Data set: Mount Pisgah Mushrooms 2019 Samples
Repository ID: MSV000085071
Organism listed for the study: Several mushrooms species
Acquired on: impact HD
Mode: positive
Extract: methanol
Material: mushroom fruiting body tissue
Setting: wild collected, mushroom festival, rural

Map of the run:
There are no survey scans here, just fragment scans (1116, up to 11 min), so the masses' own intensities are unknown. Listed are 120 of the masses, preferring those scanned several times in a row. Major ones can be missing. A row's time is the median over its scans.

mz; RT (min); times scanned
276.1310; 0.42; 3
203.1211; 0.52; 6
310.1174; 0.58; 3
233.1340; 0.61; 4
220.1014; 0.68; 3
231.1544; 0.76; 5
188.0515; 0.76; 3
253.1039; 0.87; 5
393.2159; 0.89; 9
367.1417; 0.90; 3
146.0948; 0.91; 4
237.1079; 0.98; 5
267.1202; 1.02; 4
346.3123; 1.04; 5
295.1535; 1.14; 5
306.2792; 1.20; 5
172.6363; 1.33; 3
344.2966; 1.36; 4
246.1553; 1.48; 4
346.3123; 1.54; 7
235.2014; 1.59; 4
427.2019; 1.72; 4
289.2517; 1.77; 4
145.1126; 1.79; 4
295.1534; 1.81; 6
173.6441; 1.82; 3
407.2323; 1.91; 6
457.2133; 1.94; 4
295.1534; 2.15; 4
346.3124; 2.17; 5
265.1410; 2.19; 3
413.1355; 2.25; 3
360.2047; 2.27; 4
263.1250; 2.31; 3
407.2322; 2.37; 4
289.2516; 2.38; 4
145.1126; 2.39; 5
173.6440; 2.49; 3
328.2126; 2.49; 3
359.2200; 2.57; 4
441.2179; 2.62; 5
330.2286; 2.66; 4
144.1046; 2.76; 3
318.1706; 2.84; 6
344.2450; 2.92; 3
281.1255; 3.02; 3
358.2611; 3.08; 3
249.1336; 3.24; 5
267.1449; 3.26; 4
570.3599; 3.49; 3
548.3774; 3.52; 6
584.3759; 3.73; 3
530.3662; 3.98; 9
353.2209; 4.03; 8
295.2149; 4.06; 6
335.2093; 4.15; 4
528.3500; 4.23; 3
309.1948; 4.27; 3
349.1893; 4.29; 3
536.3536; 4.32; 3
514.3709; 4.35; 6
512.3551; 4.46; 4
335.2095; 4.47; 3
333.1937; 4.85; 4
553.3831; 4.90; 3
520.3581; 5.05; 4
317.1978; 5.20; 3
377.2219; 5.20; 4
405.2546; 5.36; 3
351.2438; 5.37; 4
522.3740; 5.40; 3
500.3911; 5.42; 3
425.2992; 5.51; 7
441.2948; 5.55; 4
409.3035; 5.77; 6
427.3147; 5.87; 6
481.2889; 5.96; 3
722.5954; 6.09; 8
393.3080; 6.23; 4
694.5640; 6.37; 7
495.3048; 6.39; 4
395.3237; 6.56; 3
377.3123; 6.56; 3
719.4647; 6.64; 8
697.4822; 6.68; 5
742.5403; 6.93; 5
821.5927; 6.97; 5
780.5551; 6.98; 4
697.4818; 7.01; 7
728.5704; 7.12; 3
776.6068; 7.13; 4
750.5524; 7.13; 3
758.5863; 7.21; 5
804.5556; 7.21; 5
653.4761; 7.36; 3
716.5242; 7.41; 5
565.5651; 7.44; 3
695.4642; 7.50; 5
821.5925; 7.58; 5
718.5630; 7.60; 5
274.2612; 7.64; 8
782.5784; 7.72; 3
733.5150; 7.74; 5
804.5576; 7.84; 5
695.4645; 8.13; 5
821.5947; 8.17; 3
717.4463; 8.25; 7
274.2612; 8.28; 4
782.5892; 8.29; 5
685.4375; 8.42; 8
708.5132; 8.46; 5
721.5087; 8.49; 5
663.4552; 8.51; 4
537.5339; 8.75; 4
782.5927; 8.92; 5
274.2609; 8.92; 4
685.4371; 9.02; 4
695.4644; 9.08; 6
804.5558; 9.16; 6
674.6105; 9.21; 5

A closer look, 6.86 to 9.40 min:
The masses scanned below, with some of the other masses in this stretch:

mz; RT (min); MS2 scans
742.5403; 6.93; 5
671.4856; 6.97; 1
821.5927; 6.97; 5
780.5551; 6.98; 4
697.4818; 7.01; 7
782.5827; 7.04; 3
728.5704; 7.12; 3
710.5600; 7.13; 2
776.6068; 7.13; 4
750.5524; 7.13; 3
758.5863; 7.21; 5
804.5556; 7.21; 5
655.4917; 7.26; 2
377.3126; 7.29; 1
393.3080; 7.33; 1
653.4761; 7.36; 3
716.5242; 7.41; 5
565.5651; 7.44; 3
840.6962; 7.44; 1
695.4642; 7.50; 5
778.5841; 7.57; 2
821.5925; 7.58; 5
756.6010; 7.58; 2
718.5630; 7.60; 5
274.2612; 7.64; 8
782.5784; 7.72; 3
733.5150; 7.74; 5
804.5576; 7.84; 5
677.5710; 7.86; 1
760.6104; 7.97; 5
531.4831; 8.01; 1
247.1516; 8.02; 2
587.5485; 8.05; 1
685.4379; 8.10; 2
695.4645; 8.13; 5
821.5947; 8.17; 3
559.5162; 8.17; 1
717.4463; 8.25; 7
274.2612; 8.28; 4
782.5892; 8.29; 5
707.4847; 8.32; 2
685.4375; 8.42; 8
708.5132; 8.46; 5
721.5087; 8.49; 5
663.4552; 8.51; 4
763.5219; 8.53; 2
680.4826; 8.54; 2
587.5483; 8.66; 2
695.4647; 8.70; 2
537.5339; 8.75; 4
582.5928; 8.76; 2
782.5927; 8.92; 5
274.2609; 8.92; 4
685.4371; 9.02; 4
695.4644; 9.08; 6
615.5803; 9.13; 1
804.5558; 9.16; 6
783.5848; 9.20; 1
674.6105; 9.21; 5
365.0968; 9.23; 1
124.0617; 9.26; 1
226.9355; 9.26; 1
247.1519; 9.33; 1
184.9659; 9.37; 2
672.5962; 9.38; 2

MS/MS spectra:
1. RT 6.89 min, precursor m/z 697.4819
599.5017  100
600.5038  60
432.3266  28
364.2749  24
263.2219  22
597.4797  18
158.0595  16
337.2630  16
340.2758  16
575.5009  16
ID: C39H70O8P+; most likely C39H69O8P as [M+H]+. No structure assigned.

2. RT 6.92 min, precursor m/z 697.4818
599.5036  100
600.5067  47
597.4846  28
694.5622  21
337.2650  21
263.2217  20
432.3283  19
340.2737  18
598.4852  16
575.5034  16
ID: C39H70O8P+; most likely C39H69O8P as [M+H]+. No structure assigned.

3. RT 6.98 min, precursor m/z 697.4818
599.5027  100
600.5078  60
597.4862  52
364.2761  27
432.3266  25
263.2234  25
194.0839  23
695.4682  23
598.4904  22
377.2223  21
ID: C39H70O8P+; most likely C39H69O8P as [M+H]+. No structure assigned. Class: Glycerophospholipids.
Peak formulas, by exact mass: m/z 364.2761 C26H36O+• | m/z 377.2223 C22H34O3P+ | m/z 597.4862 C39H65O4+ | m/z 599.5027 C39H67O4+ loss of H3PO4

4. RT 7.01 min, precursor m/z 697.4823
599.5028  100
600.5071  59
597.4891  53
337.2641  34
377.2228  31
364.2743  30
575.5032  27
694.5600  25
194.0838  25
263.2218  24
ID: C39H70O8P+; most likely C39H69O8P as [M+H]+. No structure assigned. Class: Glycerophospholipids.
Peak formulas, by exact mass: m/z 263.2218 C14H31O4+ | m/z 377.2228 C22H34O3P+ | m/z 575.5032 C37H67O4+ loss of C2H3O4P | m/z 597.4891 C39H65O4+ | m/z 599.5028 C39H67O4+ loss of H3PO4

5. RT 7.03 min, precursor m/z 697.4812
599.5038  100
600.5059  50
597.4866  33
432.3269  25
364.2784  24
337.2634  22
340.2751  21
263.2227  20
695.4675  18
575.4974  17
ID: C39H70O8P+; most likely C39H69O8P as [M+H]+. No structure assigned. Class: Glycerophospholipids.
Peak formulas, by exact mass: m/z 263.2227 C14H31O4+ | m/z 340.2751 C24H36O+• | m/z 597.4866 C39H65O4+ | m/z 599.5038 C39H67O4+ loss of H3PO4

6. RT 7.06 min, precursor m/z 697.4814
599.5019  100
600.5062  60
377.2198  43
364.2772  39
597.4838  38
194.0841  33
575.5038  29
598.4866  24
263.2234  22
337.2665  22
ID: Ion formula C39H70O8P+; adduct and structure open. This scan alone may not settle the call.

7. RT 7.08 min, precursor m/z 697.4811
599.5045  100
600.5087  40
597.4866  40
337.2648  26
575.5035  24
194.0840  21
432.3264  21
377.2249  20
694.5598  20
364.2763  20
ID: C39H70O8P+; most likely C39H69O8P as [M+H]+. No structure assigned. Class: Glycerophospholipids.
Peak formulas, by exact mass: m/z 364.2763 C26H36O+• | m/z 575.5035 C37H67O4+ loss of C2H3O4P | m/z 597.4866 C39H65O4+ | m/z 599.5045 C39H67O4+ loss of H3PO4

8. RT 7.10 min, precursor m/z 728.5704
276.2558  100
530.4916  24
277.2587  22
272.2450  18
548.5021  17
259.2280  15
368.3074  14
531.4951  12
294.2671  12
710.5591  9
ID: Tentative composition C41H78NO9+. This scan alone may not settle the call.

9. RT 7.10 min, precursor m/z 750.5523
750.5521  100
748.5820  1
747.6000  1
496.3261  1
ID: Tentative composition C41H77NNaO9+. This scan alone may not settle the call.

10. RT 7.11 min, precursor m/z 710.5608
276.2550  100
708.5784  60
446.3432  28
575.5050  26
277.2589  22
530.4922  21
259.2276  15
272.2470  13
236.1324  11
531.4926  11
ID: Tentative composition C41H76NO8+. This scan alone may not settle the call.

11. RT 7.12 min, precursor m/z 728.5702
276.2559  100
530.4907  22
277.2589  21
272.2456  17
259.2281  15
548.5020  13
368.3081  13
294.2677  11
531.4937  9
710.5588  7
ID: Tentative composition C41H78NO9+. This scan alone may not settle the call.

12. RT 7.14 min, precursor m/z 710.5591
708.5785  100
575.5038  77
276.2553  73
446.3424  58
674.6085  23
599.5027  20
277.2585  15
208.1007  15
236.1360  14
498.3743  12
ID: Tentative composition C41H76NO8+. This scan alone may not settle the call.

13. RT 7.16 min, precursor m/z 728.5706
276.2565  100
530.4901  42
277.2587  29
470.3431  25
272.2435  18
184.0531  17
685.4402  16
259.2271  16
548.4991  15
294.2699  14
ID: Tentative composition C41H78NO9+. Much of the strong signal is not assigned to this ion.

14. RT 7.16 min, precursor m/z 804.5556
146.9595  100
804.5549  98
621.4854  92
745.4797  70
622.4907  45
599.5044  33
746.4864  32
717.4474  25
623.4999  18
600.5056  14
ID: Tentative composition C44H80NNaO8P+. This scan alone may not settle the call.
Peak formulas, by exact mass: m/z 599.5044 C39H67O4+ | m/z 717.4474 C39H67NaO8P+ loss of C5H13N | m/z 745.4797 C41H71NaO8P+ loss of C3H9N | m/z 746.4864 C41H72NaO8P+• | m/z 804.5549 C44H80NNaO8P+ precursor

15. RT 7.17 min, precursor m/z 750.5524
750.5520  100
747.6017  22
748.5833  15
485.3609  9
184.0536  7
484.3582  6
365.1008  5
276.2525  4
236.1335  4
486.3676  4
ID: Tentative composition C43H76NO9+. This scan alone may not settle the call.

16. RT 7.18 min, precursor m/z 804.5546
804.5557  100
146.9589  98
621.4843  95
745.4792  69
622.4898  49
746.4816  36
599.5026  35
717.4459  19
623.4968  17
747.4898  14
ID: Tentative composition C44H80NNaO8P+. This scan alone may not settle the call.
Peak formulas, by exact mass: m/z 717.4459 C39H67NaO8P+ loss of C5H13N | m/z 745.4792 C41H71NaO8P+ loss of C3H9N | m/z 746.4816 C41H72NaO8P+• | m/z 747.4898 C41H73NaO8P+ loss of C3H7N | m/z 804.5557 C44H80NNaO8P+ precursor

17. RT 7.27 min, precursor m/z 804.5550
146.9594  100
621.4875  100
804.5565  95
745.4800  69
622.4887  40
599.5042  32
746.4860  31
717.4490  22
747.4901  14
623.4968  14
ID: Tentative composition C44H80NNaO8P+. The call may need more than this one scan.
Peak formulas, by exact mass: m/z 717.4490 C39H67NaO8P+ loss of C5H13N | m/z 745.4800 C41H71NaO8P+ loss of C3H9N | m/z 804.5565 C44H80NNaO8P+ precursor

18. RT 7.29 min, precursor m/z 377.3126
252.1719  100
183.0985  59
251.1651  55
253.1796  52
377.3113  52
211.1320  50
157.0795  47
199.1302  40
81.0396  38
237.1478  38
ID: No confident match or formula.

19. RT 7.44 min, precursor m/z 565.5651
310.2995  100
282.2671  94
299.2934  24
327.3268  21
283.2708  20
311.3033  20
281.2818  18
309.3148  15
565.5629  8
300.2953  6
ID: Formula candidates: C36H73N2O2+, score 0.15.

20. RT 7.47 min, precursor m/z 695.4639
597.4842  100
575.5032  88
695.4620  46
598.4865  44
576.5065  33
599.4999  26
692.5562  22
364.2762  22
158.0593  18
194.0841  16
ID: Likely the lipid PA 34:2 (C37H69O8P, [M+Na]+).
Peak formulas, by exact mass: m/z 364.2762 C26H36O+• | m/z 575.5032 C35H68NaO4+ loss of C2HO4P | m/z 597.4842 C37H66NaO4+ loss of H3PO4 | m/z 599.4999 C37H68NaO4+ loss of HO4P | m/z 695.4620 C37H69NaO8P+ precursor

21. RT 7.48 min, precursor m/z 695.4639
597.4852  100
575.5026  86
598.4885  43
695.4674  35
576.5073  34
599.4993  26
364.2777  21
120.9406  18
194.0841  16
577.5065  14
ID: Likely the lipid PA 34:2 (C37H69O8P, [M+Na]+).
Peak formulas, by exact mass: m/z 364.2777 C26H36O+• | m/z 575.5026 C35H68NaO4+ loss of C2HO4P | m/z 597.4852 C37H66NaO4+ loss of H3PO4 | m/z 599.4993 C37H68NaO4+ loss of HO4P | m/z 695.4674 C37H69NaO8P+ precursor

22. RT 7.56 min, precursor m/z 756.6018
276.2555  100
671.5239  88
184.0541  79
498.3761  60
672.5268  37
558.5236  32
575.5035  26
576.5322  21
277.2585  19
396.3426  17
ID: Tentative composition C43H82NO9+. This scan alone may not settle the call.

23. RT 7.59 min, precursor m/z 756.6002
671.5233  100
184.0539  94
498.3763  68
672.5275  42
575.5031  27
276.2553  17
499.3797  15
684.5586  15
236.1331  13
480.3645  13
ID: Likely the lipid HexCer 37:2;O3 (C43H81NO9, [M+H]+). This scan alone may not settle the call.
Peak formulas, by exact mass: m/z 498.3763 C28H52NO6+ | m/z 575.5031 C37H67O4+ loss of C6H15NO5 | m/z 671.5233 C42H71O6+ | m/z 684.5586 C43H74NO5+

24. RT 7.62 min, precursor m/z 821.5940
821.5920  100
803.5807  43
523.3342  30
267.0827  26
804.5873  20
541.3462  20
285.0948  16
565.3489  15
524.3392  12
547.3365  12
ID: Precursor loses H2O to 803.5807.

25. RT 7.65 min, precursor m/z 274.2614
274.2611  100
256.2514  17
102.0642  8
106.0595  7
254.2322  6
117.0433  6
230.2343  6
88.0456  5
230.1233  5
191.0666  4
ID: Precursor loses H2O to 256.2514.

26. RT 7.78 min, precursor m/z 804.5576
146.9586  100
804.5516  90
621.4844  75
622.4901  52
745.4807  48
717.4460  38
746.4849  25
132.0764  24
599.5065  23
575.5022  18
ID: Tentative composition C44H80NNaO8P+. This ion alone may not settle the call.
Peak formulas, by exact mass: m/z 622.4901 C35H70NNaO4P+ loss of C9H10O4 | m/z 717.4460 C39H67NaO8P+ loss of C5H13N | m/z 745.4807 C41H71NaO8P+ loss of C3H9N | m/z 746.4849 C41H72NaO8P+• | m/z 804.5516 C44H80NNaO8P+ precursor

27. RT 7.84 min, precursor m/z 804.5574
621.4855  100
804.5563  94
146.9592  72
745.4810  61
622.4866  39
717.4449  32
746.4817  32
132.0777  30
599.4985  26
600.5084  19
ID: Tentative composition C44H80NNaO8P+. This ion alone may not settle the call.
Peak formulas, by exact mass: m/z 132.0777 C7H11NNa+ | m/z 717.4449 C39H67NaO8P+ loss of C5H13N | m/z 745.4810 C41H71NaO8P+ loss of C3H9N | m/z 746.4817 C41H72NaO8P+• | m/z 804.5563 C44H80NNaO8P+ precursor

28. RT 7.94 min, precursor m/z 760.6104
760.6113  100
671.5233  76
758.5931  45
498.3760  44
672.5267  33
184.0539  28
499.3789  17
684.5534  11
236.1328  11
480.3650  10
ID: Tentative composition C46H82NO7+. This scan alone may not settle the call.

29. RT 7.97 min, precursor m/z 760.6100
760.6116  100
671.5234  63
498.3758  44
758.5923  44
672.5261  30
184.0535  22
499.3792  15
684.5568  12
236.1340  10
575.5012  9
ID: Tentative composition C46H82NO7+. This scan alone may not settle the call.

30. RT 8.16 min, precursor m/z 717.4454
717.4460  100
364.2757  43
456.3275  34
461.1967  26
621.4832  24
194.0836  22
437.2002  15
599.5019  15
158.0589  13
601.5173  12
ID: Tentative composition C39H67NaO8P+. This scan alone may not settle the call.

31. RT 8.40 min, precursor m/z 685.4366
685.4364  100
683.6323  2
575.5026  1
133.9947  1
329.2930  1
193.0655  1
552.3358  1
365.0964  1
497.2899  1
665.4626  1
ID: Tentative composition C42H63NaO4P+. This ion alone may not settle the call.

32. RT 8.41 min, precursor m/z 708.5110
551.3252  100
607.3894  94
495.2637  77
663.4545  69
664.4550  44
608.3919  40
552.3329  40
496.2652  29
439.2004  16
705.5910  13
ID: Formula candidates: C46H66N3O3+, score 0.09.

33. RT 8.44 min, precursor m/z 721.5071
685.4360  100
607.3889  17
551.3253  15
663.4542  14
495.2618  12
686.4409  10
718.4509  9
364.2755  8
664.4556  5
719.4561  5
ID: Tentative composition C44H70N2O4P+. This ion alone may not settle the call. Much of the strong signal is not assigned to this ion.

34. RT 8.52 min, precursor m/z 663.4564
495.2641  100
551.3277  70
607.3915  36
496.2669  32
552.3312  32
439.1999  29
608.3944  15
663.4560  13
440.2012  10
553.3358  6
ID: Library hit: Tris(2,4-di-tert-butylphenyl)phosphate; C42H63O4P; [M+H]+; CC(C)(C)c1ccc(OP(=O)(Oc2ccc(C(C)(C)C)cc2C(C)(C)C)Oc2ccc(C(C)(C)C)cc2C(C)(C)C)c(C(C)(C)C)c1. Compound class: Organic phosphoric acids and derivatives.
Peak formulas, by exact mass: m/z 495.2641 C30H40O4P+ loss of C12H24 | m/z 551.3277 C34H48O4P+ loss of C8H16 | m/z 607.3915 C38H56O4P+ loss of C4H8 | m/z 663.4560 C42H64O4P+ precursor

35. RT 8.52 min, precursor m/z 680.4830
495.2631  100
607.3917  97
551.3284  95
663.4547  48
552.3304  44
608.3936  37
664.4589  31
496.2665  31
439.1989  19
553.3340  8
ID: Elutes with scan 34, and the two masses fit one molecule, C42H63O4P, as [M+H]+ there and [M+NH4]+ here. That would make the ion C42H67NO4P+.
Peak formulas, by exact mass: m/z 551.3284 C34H48O4P+ loss of C8H19N | m/z 607.3917 C38H56O4P+ loss of C4H11N | m/z 663.4547 C42H64O4P+ loss of NH3 | m/z 664.4589 C42H65O4P+•

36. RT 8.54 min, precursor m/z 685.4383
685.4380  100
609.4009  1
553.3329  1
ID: Tentative composition C42H63NaO4P+. This ion alone may not settle the call.

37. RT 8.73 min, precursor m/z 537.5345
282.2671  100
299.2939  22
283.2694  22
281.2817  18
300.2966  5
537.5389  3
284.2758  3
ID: Formula candidates: C34H69N2O2+, score 0.12.

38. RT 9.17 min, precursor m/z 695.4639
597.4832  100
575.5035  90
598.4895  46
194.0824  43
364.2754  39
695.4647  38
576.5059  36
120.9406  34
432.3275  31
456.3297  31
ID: Likely the lipid PA 34:2 (C37H69O8P, [M+Na]+).
Peak formulas, by exact mass: m/z 575.5035 C35H68NaO4+ loss of C2HO4P | m/z 597.4832 C37H66NaO4+ loss of H3PO4 | m/z 695.4647 C37H69NaO8P+ precursor

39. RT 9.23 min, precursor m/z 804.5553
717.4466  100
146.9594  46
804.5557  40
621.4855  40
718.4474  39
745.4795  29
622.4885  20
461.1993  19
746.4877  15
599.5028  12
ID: A weak lead: PC 36:4, C44H80NO8P, [M+Na]+.
Peak formulas, by exact mass: m/z 717.4466 C39H67NaO8P+ loss of C5H13N | m/z 745.4795 C41H71NaO8P+ loss of C3H9N | m/z 746.4877 C41H72NaO8P+• | m/z 804.5557 C44H80NNaO8P+ precursor

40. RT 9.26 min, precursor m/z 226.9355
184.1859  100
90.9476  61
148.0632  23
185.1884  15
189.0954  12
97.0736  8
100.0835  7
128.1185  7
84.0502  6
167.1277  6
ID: Reads as inorganic or metal-containing ion. This scan alone may not settle the call.

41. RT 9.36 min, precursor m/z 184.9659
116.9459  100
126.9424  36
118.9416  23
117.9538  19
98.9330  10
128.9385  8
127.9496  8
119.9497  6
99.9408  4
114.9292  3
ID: Reads as inorganic or metal-containing ion.

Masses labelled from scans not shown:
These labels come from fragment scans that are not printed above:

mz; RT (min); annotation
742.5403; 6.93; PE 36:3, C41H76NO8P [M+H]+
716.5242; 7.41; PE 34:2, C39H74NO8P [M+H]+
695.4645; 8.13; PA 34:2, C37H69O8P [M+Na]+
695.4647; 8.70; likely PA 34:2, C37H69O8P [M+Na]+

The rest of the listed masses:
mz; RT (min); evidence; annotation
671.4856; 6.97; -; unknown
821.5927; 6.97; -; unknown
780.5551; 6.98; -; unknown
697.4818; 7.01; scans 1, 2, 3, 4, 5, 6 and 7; probably C39H69O8P [M+H]+
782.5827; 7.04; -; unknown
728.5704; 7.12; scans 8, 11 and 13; tentatively C41H78NO9+
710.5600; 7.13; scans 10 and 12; tentatively C41H76NO8+
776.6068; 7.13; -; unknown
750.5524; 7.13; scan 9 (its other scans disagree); tentatively C41H77NNaO9+
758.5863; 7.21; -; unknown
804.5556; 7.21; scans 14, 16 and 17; tentatively C44H80NNaO8P+
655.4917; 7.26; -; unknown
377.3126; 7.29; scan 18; unknown
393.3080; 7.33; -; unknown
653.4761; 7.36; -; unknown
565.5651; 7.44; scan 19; unknown
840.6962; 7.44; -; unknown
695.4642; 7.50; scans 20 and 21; likely PA 34:2, C37H69O8P [M+Na]+
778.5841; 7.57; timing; probably [M+Na]+ of the molecule that gives 756.6010 (likely HexCer 37:2;O3)
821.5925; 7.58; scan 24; unknown
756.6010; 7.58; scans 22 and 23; likely HexCer 37:2;O3, C43H81NO9 [M+H]+
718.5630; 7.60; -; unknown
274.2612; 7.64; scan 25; unknown
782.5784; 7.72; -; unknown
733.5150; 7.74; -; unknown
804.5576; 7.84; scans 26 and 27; tentatively C44H80NNaO8P+
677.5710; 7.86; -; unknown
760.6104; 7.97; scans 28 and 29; tentatively C46H82NO7+
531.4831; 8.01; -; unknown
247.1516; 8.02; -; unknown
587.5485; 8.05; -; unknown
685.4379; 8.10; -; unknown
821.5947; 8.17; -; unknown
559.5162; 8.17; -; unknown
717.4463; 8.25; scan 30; tentatively C39H67NaO8P+
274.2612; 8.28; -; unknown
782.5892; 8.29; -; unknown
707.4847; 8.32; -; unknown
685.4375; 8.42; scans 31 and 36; tentatively C42H63NaO4P+
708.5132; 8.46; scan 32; unknown
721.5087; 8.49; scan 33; tentatively C44H70N2O4P+ (the spectrum may be mixed)
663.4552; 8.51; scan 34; putatively Tris(2,4-di-tert-butylphenyl)phosphate, C42H63O4P [M+H]+, usually a lab contaminant
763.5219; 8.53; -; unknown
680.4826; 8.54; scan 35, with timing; probably [M+NH4]+ of the molecule that gives 663.4552 (putatively Tris(2,4-di-tert-butylphenyl)phosphate), usually a lab contaminant
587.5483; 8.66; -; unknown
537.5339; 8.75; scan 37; unknown
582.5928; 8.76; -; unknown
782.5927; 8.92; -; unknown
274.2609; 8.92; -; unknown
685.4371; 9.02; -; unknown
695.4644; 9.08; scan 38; likely PA 34:2, C37H69O8P [M+Na]+
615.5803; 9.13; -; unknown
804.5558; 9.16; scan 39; tentatively PC 36:4, C44H80NO8P [M+Na]+
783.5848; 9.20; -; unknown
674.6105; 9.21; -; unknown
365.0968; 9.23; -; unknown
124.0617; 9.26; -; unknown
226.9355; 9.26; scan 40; probably an inorganic or metal-containing ion
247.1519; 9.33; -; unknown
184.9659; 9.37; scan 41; probably an inorganic or metal-containing ion
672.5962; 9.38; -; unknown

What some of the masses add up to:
- At 7.58 min, 2 masses probably come from one molecule, likely HexCer 37:2;O3 (C43H81NO9): 756.6010 [M+H]+ and 778.5841 [M+Na]+.
- At 8.51 min, 2 masses probably come from one molecule, putatively Tris(2,4-di-tert-butylphenyl)phosphate (C42H63O4P), usually a lab contaminant: 663.4552 [M+H]+ and 680.4826 [M+NH4]+.